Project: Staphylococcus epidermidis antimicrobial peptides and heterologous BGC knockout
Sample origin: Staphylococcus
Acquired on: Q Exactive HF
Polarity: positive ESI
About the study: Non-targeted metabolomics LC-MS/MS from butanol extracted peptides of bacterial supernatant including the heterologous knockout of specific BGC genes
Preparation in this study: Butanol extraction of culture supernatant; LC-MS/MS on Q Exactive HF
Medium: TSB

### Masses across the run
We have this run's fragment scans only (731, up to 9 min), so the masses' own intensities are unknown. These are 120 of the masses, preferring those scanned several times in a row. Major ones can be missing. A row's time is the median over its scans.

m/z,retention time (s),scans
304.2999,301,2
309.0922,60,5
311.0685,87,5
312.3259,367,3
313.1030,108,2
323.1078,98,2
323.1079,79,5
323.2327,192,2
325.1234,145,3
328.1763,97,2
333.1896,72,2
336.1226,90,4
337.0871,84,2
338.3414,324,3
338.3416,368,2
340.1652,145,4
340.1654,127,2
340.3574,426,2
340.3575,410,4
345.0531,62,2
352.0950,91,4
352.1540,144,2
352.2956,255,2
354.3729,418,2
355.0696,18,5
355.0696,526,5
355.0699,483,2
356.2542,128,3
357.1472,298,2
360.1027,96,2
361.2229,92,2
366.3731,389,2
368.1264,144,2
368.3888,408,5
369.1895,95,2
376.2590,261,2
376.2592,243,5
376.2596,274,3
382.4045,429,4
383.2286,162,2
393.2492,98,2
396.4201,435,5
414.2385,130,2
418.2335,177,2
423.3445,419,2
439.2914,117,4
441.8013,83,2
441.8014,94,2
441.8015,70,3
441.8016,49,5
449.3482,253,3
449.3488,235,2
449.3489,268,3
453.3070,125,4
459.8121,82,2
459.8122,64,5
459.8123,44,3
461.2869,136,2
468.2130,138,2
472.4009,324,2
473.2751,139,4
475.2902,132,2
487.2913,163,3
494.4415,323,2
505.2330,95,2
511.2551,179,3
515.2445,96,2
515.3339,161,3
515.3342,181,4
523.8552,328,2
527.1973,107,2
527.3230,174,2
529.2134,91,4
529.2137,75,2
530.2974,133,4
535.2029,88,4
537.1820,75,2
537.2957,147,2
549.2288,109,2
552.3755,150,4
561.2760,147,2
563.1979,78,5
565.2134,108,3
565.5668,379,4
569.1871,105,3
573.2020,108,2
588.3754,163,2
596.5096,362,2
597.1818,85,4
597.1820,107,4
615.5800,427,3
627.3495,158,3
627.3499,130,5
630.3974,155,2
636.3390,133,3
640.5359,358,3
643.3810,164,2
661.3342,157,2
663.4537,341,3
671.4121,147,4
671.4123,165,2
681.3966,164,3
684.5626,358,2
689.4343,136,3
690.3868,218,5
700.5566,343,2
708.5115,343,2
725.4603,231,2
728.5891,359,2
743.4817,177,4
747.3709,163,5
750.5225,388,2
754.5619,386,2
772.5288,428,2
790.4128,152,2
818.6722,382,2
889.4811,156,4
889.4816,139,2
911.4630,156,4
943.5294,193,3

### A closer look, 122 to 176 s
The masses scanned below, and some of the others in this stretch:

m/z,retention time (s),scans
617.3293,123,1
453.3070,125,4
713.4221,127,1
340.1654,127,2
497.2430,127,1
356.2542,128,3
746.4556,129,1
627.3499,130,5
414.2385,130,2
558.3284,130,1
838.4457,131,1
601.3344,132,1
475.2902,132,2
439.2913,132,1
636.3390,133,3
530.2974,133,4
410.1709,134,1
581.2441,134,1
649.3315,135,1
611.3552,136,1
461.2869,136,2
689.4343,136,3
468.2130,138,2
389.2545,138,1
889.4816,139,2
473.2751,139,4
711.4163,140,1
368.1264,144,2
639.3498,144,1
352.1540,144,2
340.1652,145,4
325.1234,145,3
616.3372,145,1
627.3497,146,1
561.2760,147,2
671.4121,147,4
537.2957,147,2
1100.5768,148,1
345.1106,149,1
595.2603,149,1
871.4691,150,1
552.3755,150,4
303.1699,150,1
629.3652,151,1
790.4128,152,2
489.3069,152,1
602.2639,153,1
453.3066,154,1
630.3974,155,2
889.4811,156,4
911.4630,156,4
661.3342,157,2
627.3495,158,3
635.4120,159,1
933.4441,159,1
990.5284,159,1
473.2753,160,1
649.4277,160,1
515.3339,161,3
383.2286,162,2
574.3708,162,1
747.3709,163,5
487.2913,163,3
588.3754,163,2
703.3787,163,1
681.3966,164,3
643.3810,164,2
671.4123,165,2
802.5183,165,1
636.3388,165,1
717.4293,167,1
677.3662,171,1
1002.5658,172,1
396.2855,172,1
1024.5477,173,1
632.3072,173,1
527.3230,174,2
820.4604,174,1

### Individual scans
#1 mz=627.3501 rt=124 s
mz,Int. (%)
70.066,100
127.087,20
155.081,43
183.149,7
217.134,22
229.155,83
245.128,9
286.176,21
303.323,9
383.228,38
[M+H]+ of C32H46N6O7; probably Isoleucine, L-prolyl-phenylalanyl-prolylglycyl-prolyl-, CCC(C)C(NC(=O)C1CCCN1C(=O)CNC(=O)C1CCCN1C(=O)C(Cc1ccccc1)NC(=O)C1CCCN1)C(=O)O or a near isomer. Class: Polypeptides.
Assigned peaks: m/z 70.066 C4H8N+ | m/z 127.087 C6H11N2O+ | m/z 155.081 C7H11N2O2+ | m/z 183.149 C10H19N2O+ | m/z 217.134 C13H17N2O+ | m/z 229.155 C11H21N2O3+ | m/z 286.176 C11H22N6O3+•

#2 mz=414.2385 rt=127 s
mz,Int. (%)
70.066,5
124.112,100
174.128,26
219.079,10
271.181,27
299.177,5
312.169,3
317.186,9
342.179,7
Ion C23H32N3O4+; neutral C23H31N3O4, RDBE 10; structure open.
Assigned peaks: m/z 70.066 C4H8N+ | m/z 124.112 C8H14N+ | m/z 174.128 C12H16N+ | m/z 271.181 C17H23N2O+ | m/z 299.177 C18H23N2O2+ | m/z 317.186 C18H25N2O3+

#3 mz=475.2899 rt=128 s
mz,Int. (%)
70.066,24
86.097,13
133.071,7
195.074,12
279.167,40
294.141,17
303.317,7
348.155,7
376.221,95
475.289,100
C23H40N4NaO5+; most likely C23H40N4O5 as [M+Na]+. No structure assigned.
Assigned peaks: m/z 70.066 C4H8N+ | m/z 86.097 C5H12N+ | m/z 195.074 C7H12N2NaO3+ | m/z 279.167 C10H23N4O5+ | m/z 348.155 C15H23N3NaO5+ | m/z 376.221 C18H31N3NaO4+ | m/z 475.289 precursor

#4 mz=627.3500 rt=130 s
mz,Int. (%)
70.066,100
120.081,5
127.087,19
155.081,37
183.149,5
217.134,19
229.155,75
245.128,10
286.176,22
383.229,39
[M+H]+ of C32H46N6O7; probably Isoleucine, L-prolyl-phenylalanyl-prolylglycyl-prolyl-, CCC(C)C(NC(=O)C1CCCN1C(=O)CNC(=O)C1CCCN1C(=O)C(Cc1ccccc1)NC(=O)C1CCCN1)C(=O)O or a near isomer. Class: Polypeptides.
Assigned peaks: m/z 70.066 C4H8N+ | m/z 120.081 C8H10N+ | m/z 127.087 C6H11N2O+ | m/z 155.081 C7H11N2O2+ | m/z 183.149 C10H19N2O+ | m/z 217.134 C13H17N2O+ | m/z 229.155 C11H21N2O3+ | m/z 245.128 C14H17N2O2+ | m/z 286.176 C11H22N6O3+• | m/z 383.229 C18H31N4O5+

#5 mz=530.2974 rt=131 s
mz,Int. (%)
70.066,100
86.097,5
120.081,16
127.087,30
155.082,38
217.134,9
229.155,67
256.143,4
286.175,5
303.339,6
[M+H]+ of C27H39N5O6; a weak lead is CCC(C)C(NC(=O)C1CCCN1C(=O)CNC(=O)C1CCCN1C(=O)C(N)Cc1ccccc1)C(=O)O or something close to it. Class: Polypeptides.
Assigned peaks: m/z 70.066 C4H8N+ | m/z 86.097 C5H12N+ | m/z 120.081 C8H10N+ | m/z 127.087 C6H11N2O+ | m/z 155.082 C7H11N2O2+ | m/z 217.134 C13H17N2O+ | m/z 229.155 C11H21N2O3+
Ranked candidates for C27H39N5O6 [M+H]+: CCC(C)C(NC(=O)C1CCCN1C(=O)CNC(=O)C1CCCN1C(=O)C(N)Cc1ccccc1)C(=O)O (40%) | CC(C)CC(NC(=O)C1CCCN1C(=O)CNC(=O)C1CCCN1C(=O)C(N)Cc1ccccc1)C(=O)O (in silico) (4%) | something else (56%)

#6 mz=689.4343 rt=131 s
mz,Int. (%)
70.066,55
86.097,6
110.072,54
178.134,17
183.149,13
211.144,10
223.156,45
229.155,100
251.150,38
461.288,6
[M+H]+ of C34H56N8O7; a weak lead is CC(C)CC(NC(=O)C1CCCN1C(=O)C(CC(C)C)NC(=O)C1CCCN1C(=O)C(CC(C)C)NC(=O)C(N)Cc1cnc[nH]1)C(=O)O or something close to it.
Assigned peaks: m/z 70.066 C4H8N+ | m/z 86.097 C5H12N+ | m/z 110.072 C5H8N3+ | m/z 178.134 C10H16N3+ | m/z 183.149 C10H19N2O+ | m/z 211.144 C11H19N2O2+ | m/z 229.155 C11H21N2O3+ | m/z 461.288 C23H37N6O4+
Ranked candidates for C34H56N8O7 [M+H]+: CC(C)CC(NC(=O)C1CCCN1C(=O)C(CC(C)C)NC(=O)C1CCCN1C(=O)C(CC(C)C)NC(=O)C(N)Cc1cnc[nH]1)C(=O)O (31%) | CC(C)CC(N)C(=O)NC(Cc1cnc[nH]1)C(=O)NC(CC(C)C)C(=O)N1CCCC1C(=O)NC(CC(C)C)C(=O)N1CCCC1C(=O)O (4%) | something else (65%)

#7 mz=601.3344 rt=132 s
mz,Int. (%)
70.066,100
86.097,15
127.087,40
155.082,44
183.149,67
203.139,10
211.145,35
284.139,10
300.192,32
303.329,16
C30H45N6O7+; most likely C30H44N6O7 as [M+H]+. No structure assigned.
Assigned peaks: m/z 70.066 C4H8N+ | m/z 86.097 C5H12N+ | m/z 127.087 C6H11N2O+ | m/z 155.082 C7H11N2O2+ | m/z 183.149 C10H19N2O+ | m/z 211.145 C11H19N2O2+ | m/z 284.139 C14H16N6O+• | m/z 300.192 C12H24N6O3+•
Ranked candidates for C30H44N6O7 [M+H]+: CC(C)CC(NC(=O)C1CCCN1C(=O)C(Cc1ccccc1)NC(=O)C1CCCN1C(=O)CN)C(=O)NC(C)C(=O)O (in silico) (8%) | CCC(C)C(NC(=O)C1CCCN1C(=O)C(Cc1ccccc1)NC(=O)C1CCCN1C(=O)CN)C(=O)NC(C)C(=O)O (in silico) (4%) | something else (88%)

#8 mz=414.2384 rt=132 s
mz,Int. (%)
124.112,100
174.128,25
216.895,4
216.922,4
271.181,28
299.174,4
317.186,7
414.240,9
Ranked ion formulas (unconfirmed): C23H32N3O4+, score 0.81; C19H38NNaO5P+, score 0.09. Top candidate: [M+H]+ of C23H31N3O4. Assuming C23H32N3O4+: assigned ions: 271.181 C17H23N2O+, 174.128 C12H16N+, 124.112 C8H14N+.

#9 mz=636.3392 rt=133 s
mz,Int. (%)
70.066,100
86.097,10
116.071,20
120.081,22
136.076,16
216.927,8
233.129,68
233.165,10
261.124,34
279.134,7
C34H46N5O7+; most likely C34H45N5O7 as [M+H]+. No structure assigned.
Assigned peaks: m/z 70.066 C4H8N+ | m/z 86.097 C5H12N+ | m/z 116.071 C5H10NO2+ | m/z 120.081 C8H10N+ | m/z 136.076 C8H10NO+ | m/z 233.129 C13H17N2O2+ | m/z 233.165 C14H21N2O+ | m/z 261.124 C14H17N2O3+ | m/z 279.134 C14H19N2O4+
Ranked candidates for C34H45N5O7 [M+H]+: CCC(C)C(NC(=O)C(N)Cc1ccccc1)C(=O)N1CCCC1C(=O)NC(Cc1ccc(O)cc1)C(=O)N1CCCC1C(=O)O (in silico) (7%) | CC(C)CC(NC(=O)C(N)Cc1ccccc1)C(=O)N1CCCC1C(=O)NC(Cc1ccc(O)cc1)C(=O)N1CCCC1C(=O)O (in silico) (3%) | something else (90%)

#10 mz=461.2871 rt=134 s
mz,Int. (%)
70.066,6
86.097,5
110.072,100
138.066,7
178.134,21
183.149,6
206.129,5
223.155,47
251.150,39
By mass alone: 138.066 C6H8N3O+, 110.072 C5H8N3+, 86.097 C5H12N+, 70.066 C4H8N+.

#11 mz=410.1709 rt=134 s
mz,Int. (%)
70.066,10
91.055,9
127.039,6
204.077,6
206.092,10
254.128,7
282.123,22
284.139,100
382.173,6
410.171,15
By mass alone: 91.055 C7H7+, 70.066 C4H8N+.

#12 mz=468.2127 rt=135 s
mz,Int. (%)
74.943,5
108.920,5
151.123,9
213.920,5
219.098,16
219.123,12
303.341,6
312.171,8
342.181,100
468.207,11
Ranked ion formulas (unconfirmed): C25H30N3O6+, score 0.72. Top candidate: [M+H]+ of C25H29N3O6. Assuming C25H30N3O6+: fragment formulas: 342.181 C19H24N3O3+, 312.171 C18H22N3O2+, 219.123 C10H19O5+, 219.098 C8H15N2O5+, 151.123 C9H15N2+.

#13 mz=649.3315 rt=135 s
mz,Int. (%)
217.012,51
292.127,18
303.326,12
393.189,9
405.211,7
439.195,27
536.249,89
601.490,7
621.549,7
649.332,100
[M+Na]+ of C32H46N6O7; a weak lead is Isoleucine, L-prolyl-phenylalanyl-prolylglycyl-prolyl-, CCC(C)C(NC(=O)C1CCCN1C(=O)CNC(=O)C1CCCN1C(=O)C(Cc1ccccc1)NC(=O)C1CCCN1)C(=O)O or something close to it. Class: Polypeptides.
Assigned peaks: m/z 292.127 C12H19N3NaO4+ | m/z 536.249 C26H35N5NaO6+ | m/z 649.332 precursor

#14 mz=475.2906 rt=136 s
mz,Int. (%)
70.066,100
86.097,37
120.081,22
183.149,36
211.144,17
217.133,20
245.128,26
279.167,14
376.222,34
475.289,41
C25H39N4O5+; most likely C25H38N4O5 as [M+H]+. No structure assigned. Class: Polypeptides.
Assigned peaks: m/z 70.066 C4H8N+ | m/z 86.097 C5H12N+ | m/z 120.081 C8H10N+ | m/z 183.149 C10H19N2O+ | m/z 211.144 C11H19N2O2+ | m/z 279.167 C10H23N4O5+ | m/z 475.289 precursor
Ranked candidates for C25H38N4O5 [M+H]+: CCC(C)C(NC(=O)C1CCCN1C(=O)C(N)Cc1ccccc1)C(=O)NC(C(=O)O)C(C)C (8%) | CC(C)CC(NC(=O)C1CCCN1C(=O)C(N)Cc1ccccc1)C(=O)NC(C(=O)O)C(C)C (in silico) (7%) | something else (85%)

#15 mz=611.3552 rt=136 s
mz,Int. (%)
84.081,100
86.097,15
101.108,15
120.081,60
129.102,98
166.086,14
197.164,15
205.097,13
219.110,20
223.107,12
C32H47N6O6+; most likely C32H46N6O6 as [M+H]+. No structure assigned. Class: Polypeptides.
Assigned peaks: m/z 84.081 C5H10N+ | m/z 86.097 C5H12N+ | m/z 101.108 C5H13N2+ | m/z 120.081 C8H10N+ | m/z 129.102 C6H13N2O+ | m/z 166.086 C9H12NO2+ | m/z 205.097 C9H11N5O+• | m/z 219.110 C7H15N4O4+ | m/z 223.107 C9H13N5O2+•

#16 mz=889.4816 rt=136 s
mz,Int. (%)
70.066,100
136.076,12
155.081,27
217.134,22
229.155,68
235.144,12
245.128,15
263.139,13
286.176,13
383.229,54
[M+H]+ of C46H64N8O10; a weak lead is CCC(C)C(NC(=O)C1CCCN1C(=O)CNC(=O)C1CCCN1C(=O)C(Cc1ccccc1)NC(=O)C1CCCN1C(=O)C(Cc1ccc(O)cc1)NC(=O)C(N)C(C)C)C(=O)O or something close to it. Class: Carboxylic acids and derivatives.
Assigned peaks: m/z 70.066 C4H8N+ | m/z 136.076 C8H10NO+ | m/z 155.081 C7H11N2O2+ | m/z 217.134 C13H17N2O+ | m/z 229.155 C11H21N2O3+ | m/z 245.128 C14H17N2O2+ | m/z 263.139 C14H19N2O3+ | m/z 286.176 C11H22N6O3+• | m/z 383.229 C17H35O9+
Ranked candidates for C46H64N8O10 [M+H]+: CCC(C)C(NC(=O)C1CCCN1C(=O)CNC(=O)C1CCCN1C(=O)C(Cc1ccccc1)NC(=O)C1CCCN1C(=O)C(Cc1ccc(O)cc1)NC(=O)C(N)C(C)C)C(=O)O (23%) | CCC(C)C(NC(=O)C1CCCN1C(=O)CNC(=O)C1CCCN1C(=O)C(Cc1ccccc1)NC(=O)C1CCCN1C(=O)C(NC(=O)C(N)Cc1ccc(O)cc1)C(C)C)C(=O)O (in silico) (3%) | something else (74%)

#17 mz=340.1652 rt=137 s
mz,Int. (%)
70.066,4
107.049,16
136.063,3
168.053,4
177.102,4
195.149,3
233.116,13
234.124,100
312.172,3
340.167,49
C19H22N3O3+; most likely C19H21N3O3 as [M+H]+. No structure assigned.
Assigned peaks: m/z 70.066 C4H8N+ | m/z 107.049 C7H7O+ | m/z 233.116 C12H15N3O2+• | m/z 234.124 C12H16N3O2+ | m/z 340.167 precursor

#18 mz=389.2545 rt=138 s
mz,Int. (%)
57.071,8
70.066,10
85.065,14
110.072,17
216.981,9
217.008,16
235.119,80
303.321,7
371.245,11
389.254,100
Best ion formula, uncertain: C21H33N4O3+. This scan alone may not settle the call.
Assigned peaks: m/z 57.071 C4H9+ | m/z 70.066 C4H8N+ | m/z 85.065 C5H9O+ | m/z 110.072 C5H8N3+ | m/z 235.119 C11H15N4O2+ | m/z 371.245 C21H31N4O2+ | m/z 389.254 precursor

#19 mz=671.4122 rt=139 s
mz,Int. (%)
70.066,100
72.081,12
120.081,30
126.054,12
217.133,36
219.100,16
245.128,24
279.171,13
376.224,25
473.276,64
[M+H]+ of C35H54N6O7; a weak lead is CC(C)CC(NC(=O)C(Cc1ccccc1)NC(=O)C1CCCN1C(=O)C1CCCN1C(=O)C(NC(=O)C(N)C(C)C)C(C)C)C(=O)O or something close to it. Class: Polypeptides.
Assigned peaks: m/z 70.066 C4H8N+ | m/z 72.081 C4H10N+ | m/z 120.081 C8H10N+ | m/z 126.054 C6H8NO2+ | m/z 217.133 C13H17N2O+ | m/z 219.100 C9H11N6O+ | m/z 245.128 C14H17N2O2+ | m/z 279.171 C15H23N2O3+ | m/z 376.224 C20H30N3O4+ | m/z 473.276 C25H37N4O5+

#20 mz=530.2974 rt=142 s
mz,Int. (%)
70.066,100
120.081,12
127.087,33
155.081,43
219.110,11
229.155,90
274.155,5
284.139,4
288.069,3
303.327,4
C27H40N5O6+; most likely C27H39N5O6 as [M+H]+. No structure assigned. Class: Polypeptides.
Assigned peaks: m/z 70.066 C4H8N+ | m/z 120.081 C8H10N+ | m/z 127.087 C6H11N2O+ | m/z 155.081 C7H11N2O2+ | m/z 219.110 C7H15N4O4+ | m/z 229.155 C11H21N2O3+ | m/z 274.155 C15H20N3O2+ | m/z 284.139 C16H18N3O2+
Ranked candidates for C27H39N5O6 [M+H]+: CCC(C)C(NC(=O)C1CCCN1C(=O)C(Cc1ccccc1)NC(=O)C1CCCN1C(=O)CN)C(=O)O (49%) | CC(C)CC(NC(=O)C1CCCN1C(=O)C(Cc1ccccc1)NC(=O)C1CCCN1C(=O)CN)C(=O)O (21%) | something else (30%)

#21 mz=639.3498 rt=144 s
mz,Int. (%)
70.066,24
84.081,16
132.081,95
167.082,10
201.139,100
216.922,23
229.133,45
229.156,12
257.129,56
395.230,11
C33H47N6O7+; most likely C33H46N6O7 as [M+H]+. No structure assigned.
Assigned peaks: m/z 70.066 C4H8N+ | m/z 84.081 C5H10N+ | m/z 132.081 C9H10N+ | m/z 167.082 C8H11N2O2+ | m/z 201.139 C13H17N2+ | m/z 229.133 C14H17N2O+ | m/z 229.156 C11H21N2O3+ | m/z 257.129 C15H17N2O2+ | m/z 395.230 C19H31N4O5+

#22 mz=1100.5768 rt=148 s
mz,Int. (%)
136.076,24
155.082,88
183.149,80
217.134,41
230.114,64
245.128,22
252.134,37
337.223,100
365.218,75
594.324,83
[M+H]+ of C55H77N11O13; a weak lead is CCC(C)C(NC(=O)C1CCCN1C(=O)CNC(=O)C1CCCN1C(=O)C(Cc1ccccc1)NC(=O)C1CCCN1C(=O)C(Cc1ccc(O)cc1)NC(=O)C(N)C(C)C)C(=O)N1CCCC1C(=O)NC(CC(N)=O)C(=O)O or something close to it. Class: Carboxylic acids and derivatives.
Assigned peaks: m/z 136.076 C8H10NO+ | m/z 155.082 C7H11N2O2+ | m/z 183.149 C10H19N2O+ | m/z 217.134 C13H17N2O+ | m/z 230.114 C9H16N3O4+ | m/z 245.128 C12H15N5O+• | m/z 252.134 C12H18N3O3+
Ranked candidates for C55H77N11O13 [M+H]+: CCC(C)C(NC(=O)C1CCCN1C(=O)CNC(=O)C1CCCN1C(=O)C(Cc1ccccc1)NC(=O)C1CCCN1C(=O)C(Cc1ccc(O)cc1)NC(=O)C(N)C(C)C)C(=O)N1CCCC1C(=O)NC(CC(N)=O)C(=O)O (20%) | something else (80%)

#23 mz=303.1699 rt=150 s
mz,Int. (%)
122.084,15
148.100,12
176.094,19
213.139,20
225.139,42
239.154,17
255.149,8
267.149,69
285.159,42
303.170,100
C17H23N2O3+; most likely C17H22N2O3 as [M+H]+. No structure assigned.
Assigned peaks: m/z 122.084 C7H10N2+• | m/z 148.100 C9H12N2+• | m/z 176.094 C10H12N2O+• | m/z 213.139 C14H17N2+ | m/z 225.139 C15H17N2+ | m/z 239.154 C16H19N2+ | m/z 255.149 C16H19N2O+ | m/z 267.149 C17H19N2O+ | m/z 303.170 precursor

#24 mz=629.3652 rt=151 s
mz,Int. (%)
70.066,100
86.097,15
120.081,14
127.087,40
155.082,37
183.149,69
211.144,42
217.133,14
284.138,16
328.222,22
C32H49N6O7+; most likely C32H48N6O7 as [M+H]+. No structure assigned. Class: Polypeptides.
Assigned peaks: m/z 70.066 C4H8N+ | m/z 86.097 C5H12N+ | m/z 120.081 C8H10N+ | m/z 127.087 C6H11N2O+ | m/z 155.082 C7H11N2O2+ | m/z 183.149 C10H19N2O+ | m/z 211.144 C11H19N2O2+ | m/z 217.133 C13H17N2O+ | m/z 284.138 C14H16N6O+• | m/z 328.222 C14H28N6O3+•
Ranked candidates for C32H48N6O7 [M+H]+: CCC(C)C(NC(=O)C1CCCN1C(=O)C(Cc1ccccc1)NC(=O)C1CCCN1C(=O)CN)C(=O)NC(C(=O)O)C(C)C (44%) | CC(C)CC(NC(=O)C1CCCN1C(=O)C(Cc1ccccc1)NC(=O)C1CCCN1C(=O)CN)C(=O)NC(C(=O)O)C(C)C (in silico) (7%) | something else (49%)

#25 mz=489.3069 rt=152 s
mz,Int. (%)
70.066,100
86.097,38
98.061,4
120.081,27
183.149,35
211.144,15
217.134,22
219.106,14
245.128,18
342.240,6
C26H41N4O5+; most likely C26H40N4O5 as [M+H]+. No structure assigned. Class: Polypeptides.
Assigned peaks: m/z 70.066 C4H8N+ | m/z 86.097 C5H12N+ | m/z 120.081 C8H10N+ | m/z 183.149 C10H19N2O+ | m/z 211.144 C11H19N2O2+ | m/z 217.134 C13H17N2O+ | m/z 219.106 C16H13N+• | m/z 245.128 C14H17N2O2+ | m/z 342.240 C17H32N3O4+
Ranked candidates for C26H40N4O5 [M+H]+: CCC(C)C(NC(=O)C(NC(=O)C1CCCN1C(=O)C(N)Cc1ccccc1)C(C)CC)C(=O)O (in silico) (8%) | CCC(C)C(NC(=O)C1CCCN1C(=O)C(N)Cc1ccccc1)C(=O)NC(CC(C)C)C(=O)O (in silico) (4%) | CCC(C)C(NC(=O)C(CC(C)C)NC(=O)C1CCCN1C(=O)C(N)Cc1ccccc1)C(=O)O (in silico) (3%) | something else (85%)

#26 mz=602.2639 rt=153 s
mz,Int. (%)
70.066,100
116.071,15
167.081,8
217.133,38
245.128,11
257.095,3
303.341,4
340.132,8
C29H40N5O7S+; most likely C29H39N5O7S as [M+H]+. No structure assigned. Class: Polypeptides.
Assigned peaks: m/z 70.066 C4H8N+ | m/z 116.071 C5H10NO2+ | m/z 217.133 C13H17N2O+
Ranked candidates for C29H39N5O7S [M+H]+: CSCCC(NC(=O)C1CCC(=O)N1)C(=O)N1CCCC1C(=O)NC(Cc1ccccc1)C(=O)N1CCCC1C(=O)O (in silico) (21%) | something else (79%)

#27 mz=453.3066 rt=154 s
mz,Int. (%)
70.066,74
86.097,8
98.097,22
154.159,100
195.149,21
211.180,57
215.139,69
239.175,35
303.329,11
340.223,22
C23H41N4O5+; most likely C23H40N4O5 as [M+H]+. No structure assigned.
Assigned peaks: m/z 70.066 C4H8N+ | m/z 86.097 C5H12N+ | m/z 98.097 C6H12N+ | m/z 154.159 C10H20N+ | m/z 195.149 C11H19N2O+ | m/z 211.180 C12H23N2O+ | m/z 215.139 C10H19N2O3+ | m/z 239.175 C13H23N2O2+ | m/z 340.223 C17H30N3O4+

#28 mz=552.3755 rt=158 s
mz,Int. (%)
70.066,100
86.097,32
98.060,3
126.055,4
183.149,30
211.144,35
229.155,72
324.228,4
C28H50N5O6+; most likely C28H49N5O6 as [M+H]+. No structure assigned.
Assigned peaks: m/z 70.066 C4H8N+ | m/z 86.097 C5H12N+ | m/z 183.149 C10H19N2O+ | m/z 211.144 C11H19N2O2+ | m/z 229.155 C11H21N2O3+ | m/z 324.228 C17H30N3O3+
Ranked candidates for C28H49N5O6 [M+H]+: CC(C)CC(N)C(=O)N1CCCC1C(=O)NC(CC(C)C)C(=O)N1CCCC1C(=O)NC(CC(C)C)C(=O)O (22%) | CCC(C)C(N)C(=O)N1CCCC1C(=O)NC(C(=O)N1CCCC1C(=O)NC(C(=O)O)C(C)CC)C(C)CC (in silico) (14%) | something else (64%)

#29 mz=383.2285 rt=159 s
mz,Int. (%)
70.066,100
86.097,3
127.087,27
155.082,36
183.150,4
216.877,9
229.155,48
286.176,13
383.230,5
C18H31N4O5+; most likely C18H30N4O5 as [M+H]+. No structure assigned. Class: Polypeptides.
Assigned peaks: m/z 70.066 C4H8N+ | m/z 127.087 C6H11N2O+ | m/z 155.082 C7H11N2O2+ | m/z 183.150 C10H19N2O+ | m/z 229.155 C11H21N2O3+ | m/z 286.176 C13H24N3O4+ | m/z 383.230 precursor
Ranked candidates for C18H30N4O5 [M+H]+: CC(C)CC(NC(=O)C1CCCN1C(=O)C1CCCN1C(=O)CN)C(=O)O (in silico) (10%) | CCC(C)C(NC(=O)C1CCCN1C(=O)C1CCCN1C(=O)CN)C(=O)O (in silico) (6%) | something else (84%)

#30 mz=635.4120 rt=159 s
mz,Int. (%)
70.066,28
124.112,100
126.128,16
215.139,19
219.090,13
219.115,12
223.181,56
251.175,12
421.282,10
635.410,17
By mass alone: 126.128 C8H16N+, 124.112 C8H14N+, 70.066 C4H8N+.

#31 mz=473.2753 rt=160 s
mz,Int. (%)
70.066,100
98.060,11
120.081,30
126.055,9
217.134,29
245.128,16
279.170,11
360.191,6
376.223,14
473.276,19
C25H37N4O5+; most likely C25H36N4O5 as [M+H]+. No structure assigned. Class: Polypeptides.
Assigned peaks: m/z 70.066 C4H8N+ | m/z 98.060 C5H8NO+ | m/z 120.081 C8H10N+ | m/z 126.055 C6H8NO2+ | m/z 217.134 C13H17N2O+ | m/z 245.128 C14H17N2O2+ | m/z 279.170 C15H23N2O3+ | m/z 376.223 C20H30N3O4+ | m/z 473.276 precursor
Ranked candidates for C25H36N4O5 [M+H]+: CC(C)CC(NC(=O)C(Cc1ccccc1)NC(=O)C1CCCN1C(=O)C1CCCN1)C(=O)O (in silico) (16%) | CCC(C)C(NC(=O)C(Cc1ccccc1)NC(=O)C1CCCN1C(=O)C1CCCN1)C(=O)O (in silico) (7%) | something else (77%)

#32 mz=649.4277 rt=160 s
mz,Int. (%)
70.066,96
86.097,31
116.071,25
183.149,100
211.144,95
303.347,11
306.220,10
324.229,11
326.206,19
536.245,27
C33H57N6O7+; most likely C33H56N6O7 as [M+H]+. No structure assigned. Class: Polypeptides.
Assigned peaks: m/z 70.066 C4H8N+ | m/z 86.097 C5H12N+ | m/z 116.071 C5H10NO2+ | m/z 183.149 C10H19N2O+ | m/z 211.144 C11H19N2O2+ | m/z 306.220 C19H30O3+• | m/z 324.229 C17H30N3O3+

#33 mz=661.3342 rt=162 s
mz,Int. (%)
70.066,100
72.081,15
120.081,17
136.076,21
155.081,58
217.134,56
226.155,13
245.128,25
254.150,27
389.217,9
C35H45N6O7+; most likely C35H44N6O7 as [M+H]+. No structure assigned. Class: Carboxylic acids and derivatives.
Assigned peaks: m/z 70.066 C4H8N+ | m/z 72.081 C4H10N+ | m/z 120.081 C8H10N+ | m/z 136.076 C8H10NO+ | m/z 155.081 C7H11N2O2+ | m/z 217.134 C13H17N2O+ | m/z 226.155 C11H20N3O2+ | m/z 245.128 C12H15N5O+• | m/z 254.150 C12H20N3O3+
Ranked candidates for C35H44N6O7 [M+H]+: CC(C)C1NC(=O)CNC(=O)C2CCCN2C(=O)C(Cc2ccccc2)NC(=O)C2CCCN2C(=O)C(Cc2ccc(O)cc2)NC1=O (in silico) (13%) | something else (87%)

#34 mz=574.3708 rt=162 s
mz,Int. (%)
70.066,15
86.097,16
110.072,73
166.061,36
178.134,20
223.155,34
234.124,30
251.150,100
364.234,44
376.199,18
C29H48N7O5+; most likely C29H47N7O5 as [M+H]+. No structure assigned. Class: Carboxylic acids and derivatives.
Assigned peaks: m/z 70.066 C4H8N+ | m/z 86.097 C5H12N+ | m/z 110.072 C5H8N3+ | m/z 166.061 C7H8N3O2+ | m/z 178.134 C10H16N3+ | m/z 234.124 C12H16N3O2+ | m/z 251.150 C12H19N4O2+ | m/z 376.199 C18H26N5O4+

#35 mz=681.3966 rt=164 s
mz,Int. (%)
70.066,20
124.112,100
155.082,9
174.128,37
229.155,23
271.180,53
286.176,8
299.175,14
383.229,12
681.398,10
C36H53N6O7+; most likely C36H52N6O7 as [M+H]+. No structure assigned.
Assigned peaks: m/z 70.066 C4H8N+ | m/z 124.112 C8H14N+ | m/z 155.082 C7H11N2O2+ | m/z 174.128 C12H16N+ | m/z 229.155 C11H21N2O3+ | m/z 271.180 C17H23N2O+ | m/z 299.175 C18H23N2O2+ | m/z 681.398 precursor

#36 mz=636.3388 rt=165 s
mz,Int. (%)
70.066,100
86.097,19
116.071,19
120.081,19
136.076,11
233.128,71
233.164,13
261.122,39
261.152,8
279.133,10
Ion formula C34H46N5O7+; adduct and structure open.
Assigned peaks: m/z 70.066 C4H8N+ | m/z 86.097 C5H12N+ | m/z 116.071 C5H10NO2+ | m/z 120.081 C8H10N+ | m/z 136.076 C8H10NO+ | m/z 233.128 C13H17N2O2+ | m/z 233.164 C12H19N5+• | m/z 261.122 C12H15N5O2+•

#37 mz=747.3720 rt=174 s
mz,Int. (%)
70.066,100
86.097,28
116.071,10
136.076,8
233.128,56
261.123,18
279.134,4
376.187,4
Ion formula C39H51N6O9+; adduct and structure open.
Assigned peaks: m/z 70.066 C4H8N+ | m/z 86.097 C5H12N+ | m/z 116.071 C5H10NO2+ | m/z 136.076 C8H10NO+ | m/z 233.128 C13H17N2O2+ | m/z 261.123 C14H17N2O3+ | m/z 376.187 C19H26N3O5+

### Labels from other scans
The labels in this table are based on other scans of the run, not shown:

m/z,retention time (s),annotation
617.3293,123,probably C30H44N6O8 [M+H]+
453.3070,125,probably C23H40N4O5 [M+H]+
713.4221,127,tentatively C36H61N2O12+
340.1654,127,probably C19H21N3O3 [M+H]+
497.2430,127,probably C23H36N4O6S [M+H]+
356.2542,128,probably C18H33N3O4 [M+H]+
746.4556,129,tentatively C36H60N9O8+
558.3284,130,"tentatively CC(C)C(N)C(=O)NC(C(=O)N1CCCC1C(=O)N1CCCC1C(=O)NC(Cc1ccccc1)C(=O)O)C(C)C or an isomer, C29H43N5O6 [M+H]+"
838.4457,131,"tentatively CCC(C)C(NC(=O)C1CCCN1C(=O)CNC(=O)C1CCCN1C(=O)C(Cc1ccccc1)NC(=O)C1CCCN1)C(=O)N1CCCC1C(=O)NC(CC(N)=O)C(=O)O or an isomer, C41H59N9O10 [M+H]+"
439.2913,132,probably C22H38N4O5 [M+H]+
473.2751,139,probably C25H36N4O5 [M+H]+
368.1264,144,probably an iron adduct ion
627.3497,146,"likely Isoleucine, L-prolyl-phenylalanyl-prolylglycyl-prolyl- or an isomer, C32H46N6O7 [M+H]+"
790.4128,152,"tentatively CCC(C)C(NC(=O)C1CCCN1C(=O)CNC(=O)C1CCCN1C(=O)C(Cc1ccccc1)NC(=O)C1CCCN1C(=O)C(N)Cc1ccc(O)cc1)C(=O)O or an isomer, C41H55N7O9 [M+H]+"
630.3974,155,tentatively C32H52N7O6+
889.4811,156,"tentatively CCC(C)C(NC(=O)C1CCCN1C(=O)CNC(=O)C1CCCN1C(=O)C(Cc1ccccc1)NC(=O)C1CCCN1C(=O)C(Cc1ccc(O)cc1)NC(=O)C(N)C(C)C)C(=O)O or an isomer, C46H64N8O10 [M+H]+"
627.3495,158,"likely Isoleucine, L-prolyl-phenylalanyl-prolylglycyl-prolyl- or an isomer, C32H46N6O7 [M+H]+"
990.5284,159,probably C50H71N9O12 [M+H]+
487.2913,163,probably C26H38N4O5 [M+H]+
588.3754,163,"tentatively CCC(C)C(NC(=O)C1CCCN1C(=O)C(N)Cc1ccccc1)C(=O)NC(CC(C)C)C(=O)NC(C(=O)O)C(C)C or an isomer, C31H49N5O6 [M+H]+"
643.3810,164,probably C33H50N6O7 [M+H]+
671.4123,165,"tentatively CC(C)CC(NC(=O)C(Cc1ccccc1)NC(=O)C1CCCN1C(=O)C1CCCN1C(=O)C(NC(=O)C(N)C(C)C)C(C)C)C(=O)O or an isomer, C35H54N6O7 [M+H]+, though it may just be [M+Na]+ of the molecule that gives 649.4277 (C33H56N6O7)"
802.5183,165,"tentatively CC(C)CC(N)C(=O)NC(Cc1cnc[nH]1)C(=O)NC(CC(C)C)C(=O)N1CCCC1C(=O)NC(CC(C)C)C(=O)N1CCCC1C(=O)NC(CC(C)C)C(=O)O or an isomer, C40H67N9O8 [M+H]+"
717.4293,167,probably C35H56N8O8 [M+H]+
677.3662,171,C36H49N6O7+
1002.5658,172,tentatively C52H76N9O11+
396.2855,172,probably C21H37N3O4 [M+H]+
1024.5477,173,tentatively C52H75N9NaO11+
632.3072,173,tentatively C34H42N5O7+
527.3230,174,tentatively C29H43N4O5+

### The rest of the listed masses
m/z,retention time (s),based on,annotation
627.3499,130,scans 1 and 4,"likely Isoleucine, L-prolyl-phenylalanyl-prolylglycyl-prolyl- or an isomer, C32H46N6O7 [M+H]+"
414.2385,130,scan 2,C23H32N3O4+
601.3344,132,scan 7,probably C30H44N6O7 [M+H]+
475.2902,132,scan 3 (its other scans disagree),probably C23H40N4O5 [M+Na]+
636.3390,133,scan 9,probably C34H45N5O7 [M+H]+
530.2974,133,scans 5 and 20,"tentatively CCC(C)C(NC(=O)C1CCCN1C(=O)CNC(=O)C1CCCN1C(=O)C(N)Cc1ccccc1)C(=O)O or an isomer, C27H39N5O6 [M+H]+"
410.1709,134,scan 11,unlabelled
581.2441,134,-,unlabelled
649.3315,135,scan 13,"tentatively Isoleucine, L-prolyl-phenylalanyl-prolylglycyl-prolyl- or an isomer, C32H46N6O7 [M+Na]+"
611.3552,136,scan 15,probably C32H46N6O6 [M+H]+
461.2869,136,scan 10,unlabelled
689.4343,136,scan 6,"tentatively CC(C)CC(NC(=O)C1CCCN1C(=O)C(CC(C)C)NC(=O)C1CCCN1C(=O)C(CC(C)C)NC(=O)C(N)Cc1cnc[nH]1)C(=O)O or an isomer, C34H56N8O7 [M+H]+"
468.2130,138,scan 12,unlabelled
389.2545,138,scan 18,tentatively C21H33N4O3+
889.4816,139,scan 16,"tentatively CCC(C)C(NC(=O)C1CCCN1C(=O)CNC(=O)C1CCCN1C(=O)C(Cc1ccccc1)NC(=O)C1CCCN1C(=O)C(Cc1ccc(O)cc1)NC(=O)C(N)C(C)C)C(=O)O or an isomer, C46H64N8O10 [M+H]+"
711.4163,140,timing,probably [M+Na]+ of the molecule that gives 689.4343 (C34H56N8O7)
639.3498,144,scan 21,probably C33H46N6O7 [M+H]+
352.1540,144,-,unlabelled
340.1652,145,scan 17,probably C19H21N3O3 [M+H]+
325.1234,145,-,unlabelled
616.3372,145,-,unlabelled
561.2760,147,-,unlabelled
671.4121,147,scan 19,"tentatively CC(C)CC(NC(=O)C(Cc1ccccc1)NC(=O)C1CCCN1C(=O)C1CCCN1C(=O)C(NC(=O)C(N)C(C)C)C(C)C)C(=O)O or an isomer, C35H54N6O7 [M+H]+"
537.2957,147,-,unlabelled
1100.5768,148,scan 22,"tentatively CCC(C)C(NC(=O)C1CCCN1C(=O)CNC(=O)C1CCCN1C(=O)C(Cc1ccccc1)NC(=O)C1CCCN1C(=O)C(Cc1ccc(O)cc1)NC(=O)C(N)C(C)C)C(=O)N1CCCC1C(=O)NC(CC(N)=O)C(=O)O or an isomer, C55H77N11O13 [M+H]+"
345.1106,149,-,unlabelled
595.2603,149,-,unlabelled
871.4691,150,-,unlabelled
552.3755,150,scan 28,probably C28H49N5O6 [M+H]+
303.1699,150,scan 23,probably C17H22N2O3 [M+H]+
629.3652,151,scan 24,probably C32H48N6O7 [M+H]+
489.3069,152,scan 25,probably C26H40N4O5 [M+H]+
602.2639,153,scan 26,probably C29H39N5O7S [M+H]+
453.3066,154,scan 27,probably C23H40N4O5 [M+H]+
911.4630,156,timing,probably [M+Na]+ of the molecule that gives 889.4811 (C46H64N8O10)
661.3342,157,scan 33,probably C35H44N6O7 [M+H]+
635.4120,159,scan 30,unlabelled
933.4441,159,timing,probably [M+2Na-H]+ of the molecule that gives 889.4811 (C46H64N8O10)
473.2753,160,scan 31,probably C25H36N4O5 [M+H]+
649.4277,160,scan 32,probably C33H56N6O7 [M+H]+
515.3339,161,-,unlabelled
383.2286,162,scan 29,probably C18H30N4O5 [M+H]+
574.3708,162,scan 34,probably C29H47N7O5 [M+H]+
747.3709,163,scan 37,C39H51N6O9+
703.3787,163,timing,probably [M+Na]+ of the molecule that gives 681.3966 (C36H52N6O7)
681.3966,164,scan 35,probably C36H52N6O7 [M+H]+
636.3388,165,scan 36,C34H46N5O7+
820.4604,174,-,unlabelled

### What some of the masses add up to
- At 136 s, 2 masses probably come from one molecule, tentatively CC(C)CC(NC(=O)C1CCCN1C(=O)C(CC(C)C)NC(=O)C1CCCN1C(=O)C(CC(C)C)NC(=O)C(N)Cc1cnc[nH]1)C(=O)O or an isomer (C34H56N8O7): 689.4343 [M+H]+ and 711.4163 [M+Na]+.
- At 156 s, 3 masses probably come from one molecule, tentatively CCC(C)C(NC(=O)C1CCCN1C(=O)CNC(=O)C1CCCN1C(=O)C(Cc1ccccc1)NC(=O)C1CCCN1C(=O)C(Cc1ccc(O)cc1)NC(=O)C(N)C(C)C)C(=O)O or an isomer (C46H64N8O10): 889.4811 [M+H]+, 911.4630 [M+Na]+ and 933.4441 [M+2Na-H]+.
- At 164 s, 2 masses probably come from one molecule, C36H52N6O7: 681.3966 [M+H]+ and 703.3787 [M+Na]+.